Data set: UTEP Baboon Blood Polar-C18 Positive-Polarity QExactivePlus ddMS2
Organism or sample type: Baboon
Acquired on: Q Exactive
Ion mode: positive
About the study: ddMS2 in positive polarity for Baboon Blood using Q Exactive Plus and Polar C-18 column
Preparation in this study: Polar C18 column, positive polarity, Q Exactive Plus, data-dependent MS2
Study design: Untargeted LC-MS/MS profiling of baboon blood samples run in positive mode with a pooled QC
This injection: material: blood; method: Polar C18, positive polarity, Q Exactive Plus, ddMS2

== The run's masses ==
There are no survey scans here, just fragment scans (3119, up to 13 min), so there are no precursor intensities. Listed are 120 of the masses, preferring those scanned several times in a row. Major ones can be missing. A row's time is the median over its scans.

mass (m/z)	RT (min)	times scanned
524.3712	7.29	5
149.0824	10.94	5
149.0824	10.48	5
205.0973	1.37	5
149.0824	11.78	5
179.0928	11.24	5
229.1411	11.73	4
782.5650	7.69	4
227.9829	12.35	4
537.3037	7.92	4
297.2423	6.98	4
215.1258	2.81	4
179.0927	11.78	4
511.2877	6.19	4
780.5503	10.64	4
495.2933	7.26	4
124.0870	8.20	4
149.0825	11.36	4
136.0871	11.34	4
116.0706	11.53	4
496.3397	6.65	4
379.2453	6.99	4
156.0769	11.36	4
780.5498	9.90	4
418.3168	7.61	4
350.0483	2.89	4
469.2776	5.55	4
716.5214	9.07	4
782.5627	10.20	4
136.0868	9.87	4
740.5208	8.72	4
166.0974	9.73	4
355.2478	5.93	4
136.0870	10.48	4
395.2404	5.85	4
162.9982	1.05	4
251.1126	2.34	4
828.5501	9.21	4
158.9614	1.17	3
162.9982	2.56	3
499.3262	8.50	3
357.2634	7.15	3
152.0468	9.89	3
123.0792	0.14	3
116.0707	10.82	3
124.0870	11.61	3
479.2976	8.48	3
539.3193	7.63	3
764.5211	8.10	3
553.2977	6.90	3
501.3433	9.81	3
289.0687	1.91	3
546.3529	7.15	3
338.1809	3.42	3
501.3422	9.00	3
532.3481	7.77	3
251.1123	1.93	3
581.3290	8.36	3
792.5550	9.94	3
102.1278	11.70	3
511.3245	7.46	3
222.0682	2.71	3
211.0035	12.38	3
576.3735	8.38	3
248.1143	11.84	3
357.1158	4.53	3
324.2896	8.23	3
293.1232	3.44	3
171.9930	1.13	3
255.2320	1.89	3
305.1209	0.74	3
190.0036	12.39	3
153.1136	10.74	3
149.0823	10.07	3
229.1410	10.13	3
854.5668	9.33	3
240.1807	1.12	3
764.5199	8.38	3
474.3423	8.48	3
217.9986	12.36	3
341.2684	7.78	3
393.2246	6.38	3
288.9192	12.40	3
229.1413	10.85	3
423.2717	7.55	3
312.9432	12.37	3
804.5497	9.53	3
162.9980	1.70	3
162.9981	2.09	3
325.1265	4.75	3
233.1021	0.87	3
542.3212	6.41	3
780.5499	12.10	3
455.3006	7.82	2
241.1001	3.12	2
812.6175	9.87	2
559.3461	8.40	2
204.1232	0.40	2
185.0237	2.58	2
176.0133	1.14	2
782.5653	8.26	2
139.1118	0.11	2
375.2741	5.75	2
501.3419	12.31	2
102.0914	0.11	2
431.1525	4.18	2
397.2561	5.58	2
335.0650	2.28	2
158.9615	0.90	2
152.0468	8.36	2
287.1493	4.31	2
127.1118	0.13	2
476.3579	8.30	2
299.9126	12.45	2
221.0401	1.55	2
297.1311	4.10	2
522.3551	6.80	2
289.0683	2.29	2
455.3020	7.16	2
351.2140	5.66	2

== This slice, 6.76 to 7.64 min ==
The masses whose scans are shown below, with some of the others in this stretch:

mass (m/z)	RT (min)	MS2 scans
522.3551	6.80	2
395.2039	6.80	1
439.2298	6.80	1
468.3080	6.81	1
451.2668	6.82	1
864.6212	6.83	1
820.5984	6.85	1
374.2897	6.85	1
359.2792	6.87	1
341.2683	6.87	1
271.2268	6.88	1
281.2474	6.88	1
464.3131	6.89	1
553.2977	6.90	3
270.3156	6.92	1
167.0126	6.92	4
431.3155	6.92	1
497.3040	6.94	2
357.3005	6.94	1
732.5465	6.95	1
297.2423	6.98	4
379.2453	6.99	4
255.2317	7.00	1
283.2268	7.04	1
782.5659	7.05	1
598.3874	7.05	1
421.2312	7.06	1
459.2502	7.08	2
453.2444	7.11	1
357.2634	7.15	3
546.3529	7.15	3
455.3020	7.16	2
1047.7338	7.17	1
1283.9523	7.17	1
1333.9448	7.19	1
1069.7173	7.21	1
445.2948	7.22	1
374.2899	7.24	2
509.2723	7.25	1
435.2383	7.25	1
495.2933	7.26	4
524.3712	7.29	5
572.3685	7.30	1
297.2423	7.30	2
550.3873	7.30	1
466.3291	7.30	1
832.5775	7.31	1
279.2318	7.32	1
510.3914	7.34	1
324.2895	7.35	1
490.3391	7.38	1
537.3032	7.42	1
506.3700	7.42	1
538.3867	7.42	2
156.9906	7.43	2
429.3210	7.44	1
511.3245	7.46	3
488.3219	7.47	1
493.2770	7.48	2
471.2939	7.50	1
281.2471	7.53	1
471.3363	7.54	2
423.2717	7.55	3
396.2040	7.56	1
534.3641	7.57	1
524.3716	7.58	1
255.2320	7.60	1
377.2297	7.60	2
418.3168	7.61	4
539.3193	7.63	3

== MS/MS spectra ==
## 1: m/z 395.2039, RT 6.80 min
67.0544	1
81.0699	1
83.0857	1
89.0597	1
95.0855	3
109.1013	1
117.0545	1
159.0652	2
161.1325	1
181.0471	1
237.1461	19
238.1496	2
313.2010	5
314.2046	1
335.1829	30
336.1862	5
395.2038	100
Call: Assigned ions: 335.1829 C17H28NaO5+, 313.2010 C17H29O5+, 237.1461 C12H22NaO3+, 95.0855 C7H11+. Ion C19H32NaO7+, likely [M+Na]+ of C19H32O7; structure open.

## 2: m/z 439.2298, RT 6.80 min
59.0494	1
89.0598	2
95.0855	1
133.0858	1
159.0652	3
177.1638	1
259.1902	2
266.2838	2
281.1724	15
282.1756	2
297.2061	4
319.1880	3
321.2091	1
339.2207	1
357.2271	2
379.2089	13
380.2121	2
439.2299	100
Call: Assigned ions: 379.2089 C19H32NaO6+, 297.2061 C17H29O4+, 281.1724 C14H26NaO4+, 159.0652 C7H11O4+. Composition C21H36NaO8+; not identified further.

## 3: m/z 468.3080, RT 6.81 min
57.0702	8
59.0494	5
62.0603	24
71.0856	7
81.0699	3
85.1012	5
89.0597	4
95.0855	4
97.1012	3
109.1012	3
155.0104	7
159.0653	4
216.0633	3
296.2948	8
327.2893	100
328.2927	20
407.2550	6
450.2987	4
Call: Fragments: 327.2893 C20H39O3+, 62.0603 C2H8NO+, 57.0702 C4H9+. Lipid: LPE 17:0 (C22H46NO7P, [M+H]+).

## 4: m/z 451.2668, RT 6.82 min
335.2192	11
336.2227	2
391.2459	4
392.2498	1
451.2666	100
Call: Assigned ions: 391.2459 C21H36NaO5+, 335.2192 C18H32NaO4+. Ion C23H40NaO7+, likely [M+Na]+ of C23H40O7; structure open.

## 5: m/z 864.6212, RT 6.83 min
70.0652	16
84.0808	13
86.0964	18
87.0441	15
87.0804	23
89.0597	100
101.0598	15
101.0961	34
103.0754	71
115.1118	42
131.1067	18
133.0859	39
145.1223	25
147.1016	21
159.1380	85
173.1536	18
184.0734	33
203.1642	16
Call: By mass alone: 159.1380 C9H19O2+, 133.0859 C6H13O3+, 115.1118 C7H15O+, 103.0754 C5H11O2+, 89.0597 C4H9O2+.

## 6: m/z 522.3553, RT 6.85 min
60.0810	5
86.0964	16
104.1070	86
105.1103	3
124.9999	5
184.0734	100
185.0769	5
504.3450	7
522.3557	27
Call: Assigned ions: 184.0734 C5H15NO4P+, 104.1070 C5H14NO+, 86.0964 C5H12N+. [M+H]+ of LPC 18:1, C26H52NO7P (rule-based lipid annotation). The chain is known only by its carbons and double bonds.

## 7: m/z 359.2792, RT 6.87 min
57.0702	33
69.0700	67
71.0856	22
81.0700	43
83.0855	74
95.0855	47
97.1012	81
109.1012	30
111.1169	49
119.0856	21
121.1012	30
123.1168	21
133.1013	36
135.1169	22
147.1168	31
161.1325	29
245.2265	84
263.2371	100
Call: Assigned ions: 263.2371 C18H31O+, 245.2265 C18H29+, 97.1012 C7H13+, 83.0855 C6H11+. Ion C20H39O5+, likely [M+H]+ of C20H38O5; structure open. Likely class: Fatty Acyls.

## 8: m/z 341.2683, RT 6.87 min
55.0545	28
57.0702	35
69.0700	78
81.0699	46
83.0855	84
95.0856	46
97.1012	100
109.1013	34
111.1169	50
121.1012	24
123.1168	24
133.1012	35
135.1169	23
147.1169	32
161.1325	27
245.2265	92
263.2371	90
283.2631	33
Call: Appears at about the same time as scan 7, and the two masses fit one molecule, C20H38O5, as [M+H]+ there and [M+H-H2O]+ here. So this ion is probably C20H37O4+.

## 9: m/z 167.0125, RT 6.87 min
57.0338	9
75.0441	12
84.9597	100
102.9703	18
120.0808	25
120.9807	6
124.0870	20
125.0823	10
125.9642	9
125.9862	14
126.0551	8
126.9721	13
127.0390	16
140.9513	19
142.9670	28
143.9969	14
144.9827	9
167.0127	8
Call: Reads as inorganic or metal-containing ion.

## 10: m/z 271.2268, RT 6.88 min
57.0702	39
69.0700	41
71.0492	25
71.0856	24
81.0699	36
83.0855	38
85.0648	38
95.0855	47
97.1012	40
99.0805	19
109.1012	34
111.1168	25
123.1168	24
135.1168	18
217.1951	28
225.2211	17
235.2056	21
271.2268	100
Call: Assigned ions: 97.1012 C7H13+, 95.0855 C7H11+, 69.0700 C5H9+, 57.0702 C4H9+. Composition C16H31O3+; not identified further. Likely class: Fatty Acyls.

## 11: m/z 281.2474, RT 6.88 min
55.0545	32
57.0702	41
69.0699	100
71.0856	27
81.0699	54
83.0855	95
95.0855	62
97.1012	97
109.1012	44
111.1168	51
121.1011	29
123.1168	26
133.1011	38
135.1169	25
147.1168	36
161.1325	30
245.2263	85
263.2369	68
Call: Peaks explained: 97.1012 C7H13+, 69.0699 C5H9+. Composition C18H33O2+; not identified further. Likely class: Fatty Acyls.

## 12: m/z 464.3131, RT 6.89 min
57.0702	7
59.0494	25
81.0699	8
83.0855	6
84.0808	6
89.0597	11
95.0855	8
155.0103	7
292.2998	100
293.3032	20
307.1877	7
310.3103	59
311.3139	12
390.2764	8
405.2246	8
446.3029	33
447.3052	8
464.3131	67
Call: Peaks explained: 446.3029 C23H45NO5P+, 390.2764 C20H41NO4P+, 310.3103 C20H40NO+, 292.2998 C20H38N+, 95.0855 C7H11+, 81.0699 C6H9+. [M+H]+ of C23H46NO6P. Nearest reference: LPE O-18:2; the fit is partial.

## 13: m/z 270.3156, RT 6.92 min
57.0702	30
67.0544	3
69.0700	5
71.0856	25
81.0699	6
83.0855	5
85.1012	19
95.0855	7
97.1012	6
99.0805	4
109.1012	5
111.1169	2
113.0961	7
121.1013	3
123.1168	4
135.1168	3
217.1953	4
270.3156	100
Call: Composition C18H40N+; not identified further. A better scan would help confirm this.

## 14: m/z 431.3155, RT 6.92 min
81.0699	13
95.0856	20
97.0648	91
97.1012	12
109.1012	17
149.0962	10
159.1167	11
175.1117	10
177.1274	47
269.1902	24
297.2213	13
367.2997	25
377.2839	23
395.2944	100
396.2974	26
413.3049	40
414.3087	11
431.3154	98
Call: Neutral losses: H2O (water) to 413.3049, H4O2 (two waters) to 395.2944. [M+H]+ of C27H42O4; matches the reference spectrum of CC(CCCC(C)C1CCC2C3C(O)CC4=CC(=O)CCC4(C)C3CCC12C)C(=O)O. Compound class: Lipids and lipid-like molecules / Steroids and steroid derivatives.

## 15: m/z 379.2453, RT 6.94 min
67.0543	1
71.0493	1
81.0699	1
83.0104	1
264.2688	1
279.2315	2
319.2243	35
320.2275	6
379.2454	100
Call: Assigned ions: 319.2243 C18H32NaO3+, 279.2315 C18H31O2+. Ion C20H36NaO5+, likely [M+Na]+ of C20H36O5; structure open.
Chance of each structure for C20H36O5 [M+Na]+: 13-acetyloxy-12-hydroxyoctadec-9-enoic acid, CCCCCC(OC(C)=O)C(O)CC=CCCCCCCCC(=O)O (0.07); CCCCCCCCCCCCC(OC(C)=O)C1(O)C(O)C=CC1O (0.05); other (0.88)

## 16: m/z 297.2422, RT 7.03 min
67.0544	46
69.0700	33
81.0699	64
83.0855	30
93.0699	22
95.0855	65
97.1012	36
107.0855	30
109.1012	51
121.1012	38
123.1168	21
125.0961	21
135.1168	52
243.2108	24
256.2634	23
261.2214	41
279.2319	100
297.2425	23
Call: Fragments: 279.2319 C18H31O2+, 95.0855 C7H11+, 81.0699 C6H9+. Tentatively the lipid FA 18:2;O (C18H32O3, [M+H]+).

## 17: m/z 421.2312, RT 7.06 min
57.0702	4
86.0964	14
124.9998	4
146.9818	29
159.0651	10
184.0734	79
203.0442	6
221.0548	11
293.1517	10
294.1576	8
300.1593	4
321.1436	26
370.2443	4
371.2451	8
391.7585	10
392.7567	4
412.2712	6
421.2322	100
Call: By mass alone: 86.0964 C5H12N+, 57.0702 C4H9+.

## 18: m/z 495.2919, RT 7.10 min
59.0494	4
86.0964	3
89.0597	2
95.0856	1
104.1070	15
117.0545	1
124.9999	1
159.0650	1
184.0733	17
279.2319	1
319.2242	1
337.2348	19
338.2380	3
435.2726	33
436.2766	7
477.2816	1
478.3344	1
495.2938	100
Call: By mass alone: 104.1070 C5H14NO+, 89.0597 C4H9O2+, 86.0964 C5H12N+, 59.0494 C3H7O+.

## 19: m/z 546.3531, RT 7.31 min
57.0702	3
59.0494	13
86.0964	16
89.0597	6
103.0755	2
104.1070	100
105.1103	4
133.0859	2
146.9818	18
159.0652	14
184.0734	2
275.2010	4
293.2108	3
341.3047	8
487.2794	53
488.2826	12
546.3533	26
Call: Assigned ions: 487.2794 C23H45NaO7P+, 104.1070 C5H14NO+. Ion C26H54NNaO7P+, likely [M+Na]+ of C26H54NO7P; structure open.

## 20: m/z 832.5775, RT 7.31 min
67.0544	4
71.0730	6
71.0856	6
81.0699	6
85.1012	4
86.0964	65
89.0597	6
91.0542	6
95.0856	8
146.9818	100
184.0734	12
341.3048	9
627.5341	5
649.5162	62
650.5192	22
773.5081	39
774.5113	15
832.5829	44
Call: By mass alone: 95.0856 C7H11+, 91.0542 C7H7+, 89.0597 C4H9O2+, 86.0964 C5H12N+, 81.0699 C6H9+.

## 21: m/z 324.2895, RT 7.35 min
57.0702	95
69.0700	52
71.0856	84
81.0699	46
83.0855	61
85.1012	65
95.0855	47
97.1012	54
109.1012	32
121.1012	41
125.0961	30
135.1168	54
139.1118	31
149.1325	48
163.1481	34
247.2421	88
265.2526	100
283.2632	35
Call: Composition C20H38NO2+; not identified further.

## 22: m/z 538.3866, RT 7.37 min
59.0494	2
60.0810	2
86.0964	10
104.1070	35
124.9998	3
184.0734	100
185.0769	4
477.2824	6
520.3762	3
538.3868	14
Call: Assigned product ions: 184.0734 C5H15NO4P+, 104.1070 C5H14NO+, 86.0964 C5H12N+. LPC 19:0, C27H56NO7P, [M+H]+; lysophosphatidylcholine by its class-specific fragments. The spectrum gives chain length, not branching or attachment site.

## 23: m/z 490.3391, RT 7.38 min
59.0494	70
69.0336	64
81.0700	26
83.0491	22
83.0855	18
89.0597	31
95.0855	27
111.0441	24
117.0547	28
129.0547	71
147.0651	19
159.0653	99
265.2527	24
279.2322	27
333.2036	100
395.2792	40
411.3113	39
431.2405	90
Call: Fragment formulas: 411.3113 C24H43O5+, 395.2792 C23H39O5+, 159.0653 C7H11O4+, 129.0547 C6H9O3+, 69.0336 C4H5O+, 59.0494 C3H7O+. Ion C25H48NO8+, likely [M+NH4]+ of C25H44O8; structure open.

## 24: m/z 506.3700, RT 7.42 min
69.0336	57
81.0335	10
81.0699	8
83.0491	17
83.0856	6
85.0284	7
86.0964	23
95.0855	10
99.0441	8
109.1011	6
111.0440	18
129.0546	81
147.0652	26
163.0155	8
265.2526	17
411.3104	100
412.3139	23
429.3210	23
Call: Peaks explained: 411.3104 C24H43O5+, 147.0652 C6H11O4+, 129.0546 C6H9O3+, 69.0336 C4H5O+. Composition C26H52NO8+; not identified further.

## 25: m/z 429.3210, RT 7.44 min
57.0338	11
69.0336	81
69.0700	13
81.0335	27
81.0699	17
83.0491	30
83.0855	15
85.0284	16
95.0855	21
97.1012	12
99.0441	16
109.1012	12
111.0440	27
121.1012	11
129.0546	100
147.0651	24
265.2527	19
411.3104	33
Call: Assigned product ions: 411.3104 C24H43O5+, 129.0546 C6H9O3+, 69.0336 C4H5O+. Composition C24H45O6+; not identified further. Likely class: Fatty Acyls.

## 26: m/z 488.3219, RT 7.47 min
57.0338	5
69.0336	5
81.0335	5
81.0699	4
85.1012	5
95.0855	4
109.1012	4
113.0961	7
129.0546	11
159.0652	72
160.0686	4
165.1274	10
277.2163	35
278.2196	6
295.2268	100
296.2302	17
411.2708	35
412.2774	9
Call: Ion C25H46NO8+, likely [M+NH4]+ of C25H42O8; structure open. Likely class: Glycerolipids. Another ion of the same compound would help confirm this.

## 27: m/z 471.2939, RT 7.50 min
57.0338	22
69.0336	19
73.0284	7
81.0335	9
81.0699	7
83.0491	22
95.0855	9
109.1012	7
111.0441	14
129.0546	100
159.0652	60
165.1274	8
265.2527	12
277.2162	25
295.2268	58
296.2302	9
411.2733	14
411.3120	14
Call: Comes out with scan 26, and together they fit one molecule, C25H42O8, as [M+NH4]+ there and [M+H]+ here. Without that clue: Formula candidates: C25H43O8+, score 0.33. Neutral losses: C2H4O2 to 411.2733. By mass alone: 159.0652 C7H11O4+, 129.0546 C6H9O3+, 83.0491 C5H7O+, 69.0336 C4H5O+, 57.0338 C3H5O+.

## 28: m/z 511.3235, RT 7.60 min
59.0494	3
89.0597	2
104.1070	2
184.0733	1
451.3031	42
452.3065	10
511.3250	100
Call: Ion C26H48NaO8+, likely [M+Na]+ of C26H48O8; structure open.
Chance of each structure for C26H48O8 [M+Na]+: CCCCCCCCCCCCCC(CCC(CC(=O)OC(CO)CO)OC(C)=O)OC(C)=O (0.08); CC(=O)OC(CCCCCCCCCCCCCC(C)OC1OC(C)C(O)CC1O)CC(=O)O (in silico) (0.03); other (0.89)

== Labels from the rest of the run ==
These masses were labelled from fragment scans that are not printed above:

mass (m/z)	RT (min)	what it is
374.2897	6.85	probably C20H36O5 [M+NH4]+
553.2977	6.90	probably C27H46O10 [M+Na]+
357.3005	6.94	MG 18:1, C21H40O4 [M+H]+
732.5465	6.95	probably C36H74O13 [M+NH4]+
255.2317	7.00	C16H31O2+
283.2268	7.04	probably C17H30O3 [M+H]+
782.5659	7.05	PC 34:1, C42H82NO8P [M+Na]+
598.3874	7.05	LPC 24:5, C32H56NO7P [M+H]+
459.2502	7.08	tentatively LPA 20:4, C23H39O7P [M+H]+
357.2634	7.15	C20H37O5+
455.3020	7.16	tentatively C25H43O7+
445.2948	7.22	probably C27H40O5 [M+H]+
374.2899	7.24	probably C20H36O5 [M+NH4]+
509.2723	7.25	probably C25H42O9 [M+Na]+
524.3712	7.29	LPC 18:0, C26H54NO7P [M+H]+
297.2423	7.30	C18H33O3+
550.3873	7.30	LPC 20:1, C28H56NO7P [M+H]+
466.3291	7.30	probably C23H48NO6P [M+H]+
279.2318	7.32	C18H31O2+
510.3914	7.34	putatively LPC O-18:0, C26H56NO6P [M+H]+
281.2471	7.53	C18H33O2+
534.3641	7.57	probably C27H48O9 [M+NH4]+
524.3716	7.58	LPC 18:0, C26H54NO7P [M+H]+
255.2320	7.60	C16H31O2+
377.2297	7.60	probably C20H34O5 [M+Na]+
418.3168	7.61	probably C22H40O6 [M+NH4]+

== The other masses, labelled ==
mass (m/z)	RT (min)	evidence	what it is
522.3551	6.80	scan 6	LPC 18:1, C26H52NO7P [M+H]+
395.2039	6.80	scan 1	probably C19H32O7 [M+Na]+
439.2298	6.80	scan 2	C21H36NaO8+
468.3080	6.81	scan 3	LPE 17:0, C22H46NO7P [M+H]+
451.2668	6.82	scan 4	probably C23H40O7 [M+Na]+
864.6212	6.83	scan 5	no label
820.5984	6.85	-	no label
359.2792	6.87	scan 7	probably C20H38O5 [M+H]+
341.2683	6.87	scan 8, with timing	probably [M+H-H2O]+ of the molecule that gives 359.2792 (C20H38O5)
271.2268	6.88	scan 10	C16H31O3+
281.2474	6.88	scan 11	C18H33O2+
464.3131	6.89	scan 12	tentatively LPE O-18:2 or an isomer, C23H46NO6P [M+H]+
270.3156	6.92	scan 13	probably C18H40N+
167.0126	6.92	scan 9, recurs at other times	probably an inorganic or metal-containing ion (perhaps background, or a peak's tail)
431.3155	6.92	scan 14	putatively CC(CCCC(C)C1CCC2C3C(O)CC4=CC(=O)CCC4(C)C3CCC12C)C(=O)O, C27H42O4 [M+H]+
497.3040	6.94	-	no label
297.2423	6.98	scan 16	tentatively FA 18:2;O, C18H32O3 [M+H]+
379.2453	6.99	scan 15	probably C20H36O5 [M+Na]+
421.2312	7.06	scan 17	no label
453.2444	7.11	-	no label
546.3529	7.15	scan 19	probably C26H54NO7P [M+Na]+
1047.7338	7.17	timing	probably [2M+H]+ of the molecule that gives 546.3529 (C26H54NO7P)
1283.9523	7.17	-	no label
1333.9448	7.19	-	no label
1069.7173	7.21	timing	probably [2M+Na]+ of the molecule that gives 524.3712 (LPC 18:0)
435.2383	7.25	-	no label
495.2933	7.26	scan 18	no label
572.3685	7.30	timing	probably [M+Na]+ of the molecule that gives 550.3873 (LPC 20:1)
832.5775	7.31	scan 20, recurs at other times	no label (perhaps background, or a peak's tail)
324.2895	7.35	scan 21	C20H38NO2+
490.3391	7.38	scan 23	probably C25H44O8 [M+NH4]+
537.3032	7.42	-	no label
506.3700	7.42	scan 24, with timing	probably [M+NH4]+ of the molecule that gives 511.3245 (C26H48O8)
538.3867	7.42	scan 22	LPC 19:0, C27H56NO7P [M+H]+
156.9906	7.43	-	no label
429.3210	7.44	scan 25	C24H45O6+
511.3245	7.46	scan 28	probably C26H48O8 [M+Na]+
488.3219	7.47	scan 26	probably C25H42O8 [M+NH4]+
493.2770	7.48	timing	probably [M+Na]+ of the molecule that gives 488.3219 (C25H42O8)
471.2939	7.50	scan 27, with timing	probably [M+H]+ of the molecule that gives 488.3219 (C25H42O8)
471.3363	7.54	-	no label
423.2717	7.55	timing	probably [M+Na]+ of the molecule that gives 418.3168 (C22H40O6)
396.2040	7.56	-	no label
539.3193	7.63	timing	probably [M+Na]+ of the molecule that gives 534.3641 (C27H48O9)

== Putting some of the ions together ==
- At 6.87 min, 2 masses probably come from one molecule, C20H38O5: 359.2792 [M+H]+ and 341.2683 [M+H-H2O]+.
- At 7.15 min, 2 masses probably come from one molecule, C26H54NO7P: 546.3529 [M+Na]+ and 1047.7338 [2M+H]+.
- At 7.29 min, 2 masses probably come from one molecule, LPC 18:0 (C26H54NO7P): 524.3712 [M+H]+ and 1069.7173 [2M+Na]+.
- At 7.30 min, 2 masses probably come from one molecule, LPC 20:1 (C28H56NO7P): 550.3873 [M+H]+ and 572.3685 [M+Na]+.
- At 7.46 min, 2 masses probably come from one molecule, C26H48O8: 511.3245 [M+Na]+ and 506.3700 [M+NH4]+.
- At 7.47 min, 3 masses probably come from one molecule, C25H42O8: 488.3219 [M+NH4]+, 471.2939 [M+H]+ and 493.2770 [M+Na]+.
- At 7.57 min, 2 masses probably come from one molecule, C27H48O9: 534.3641 [M+NH4]+ and 539.3193 [M+Na]+.
- At 7.61 min, 2 masses probably come from one molecule, C22H40O6: 418.3168 [M+NH4]+ and 423.2717 [M+Na]+.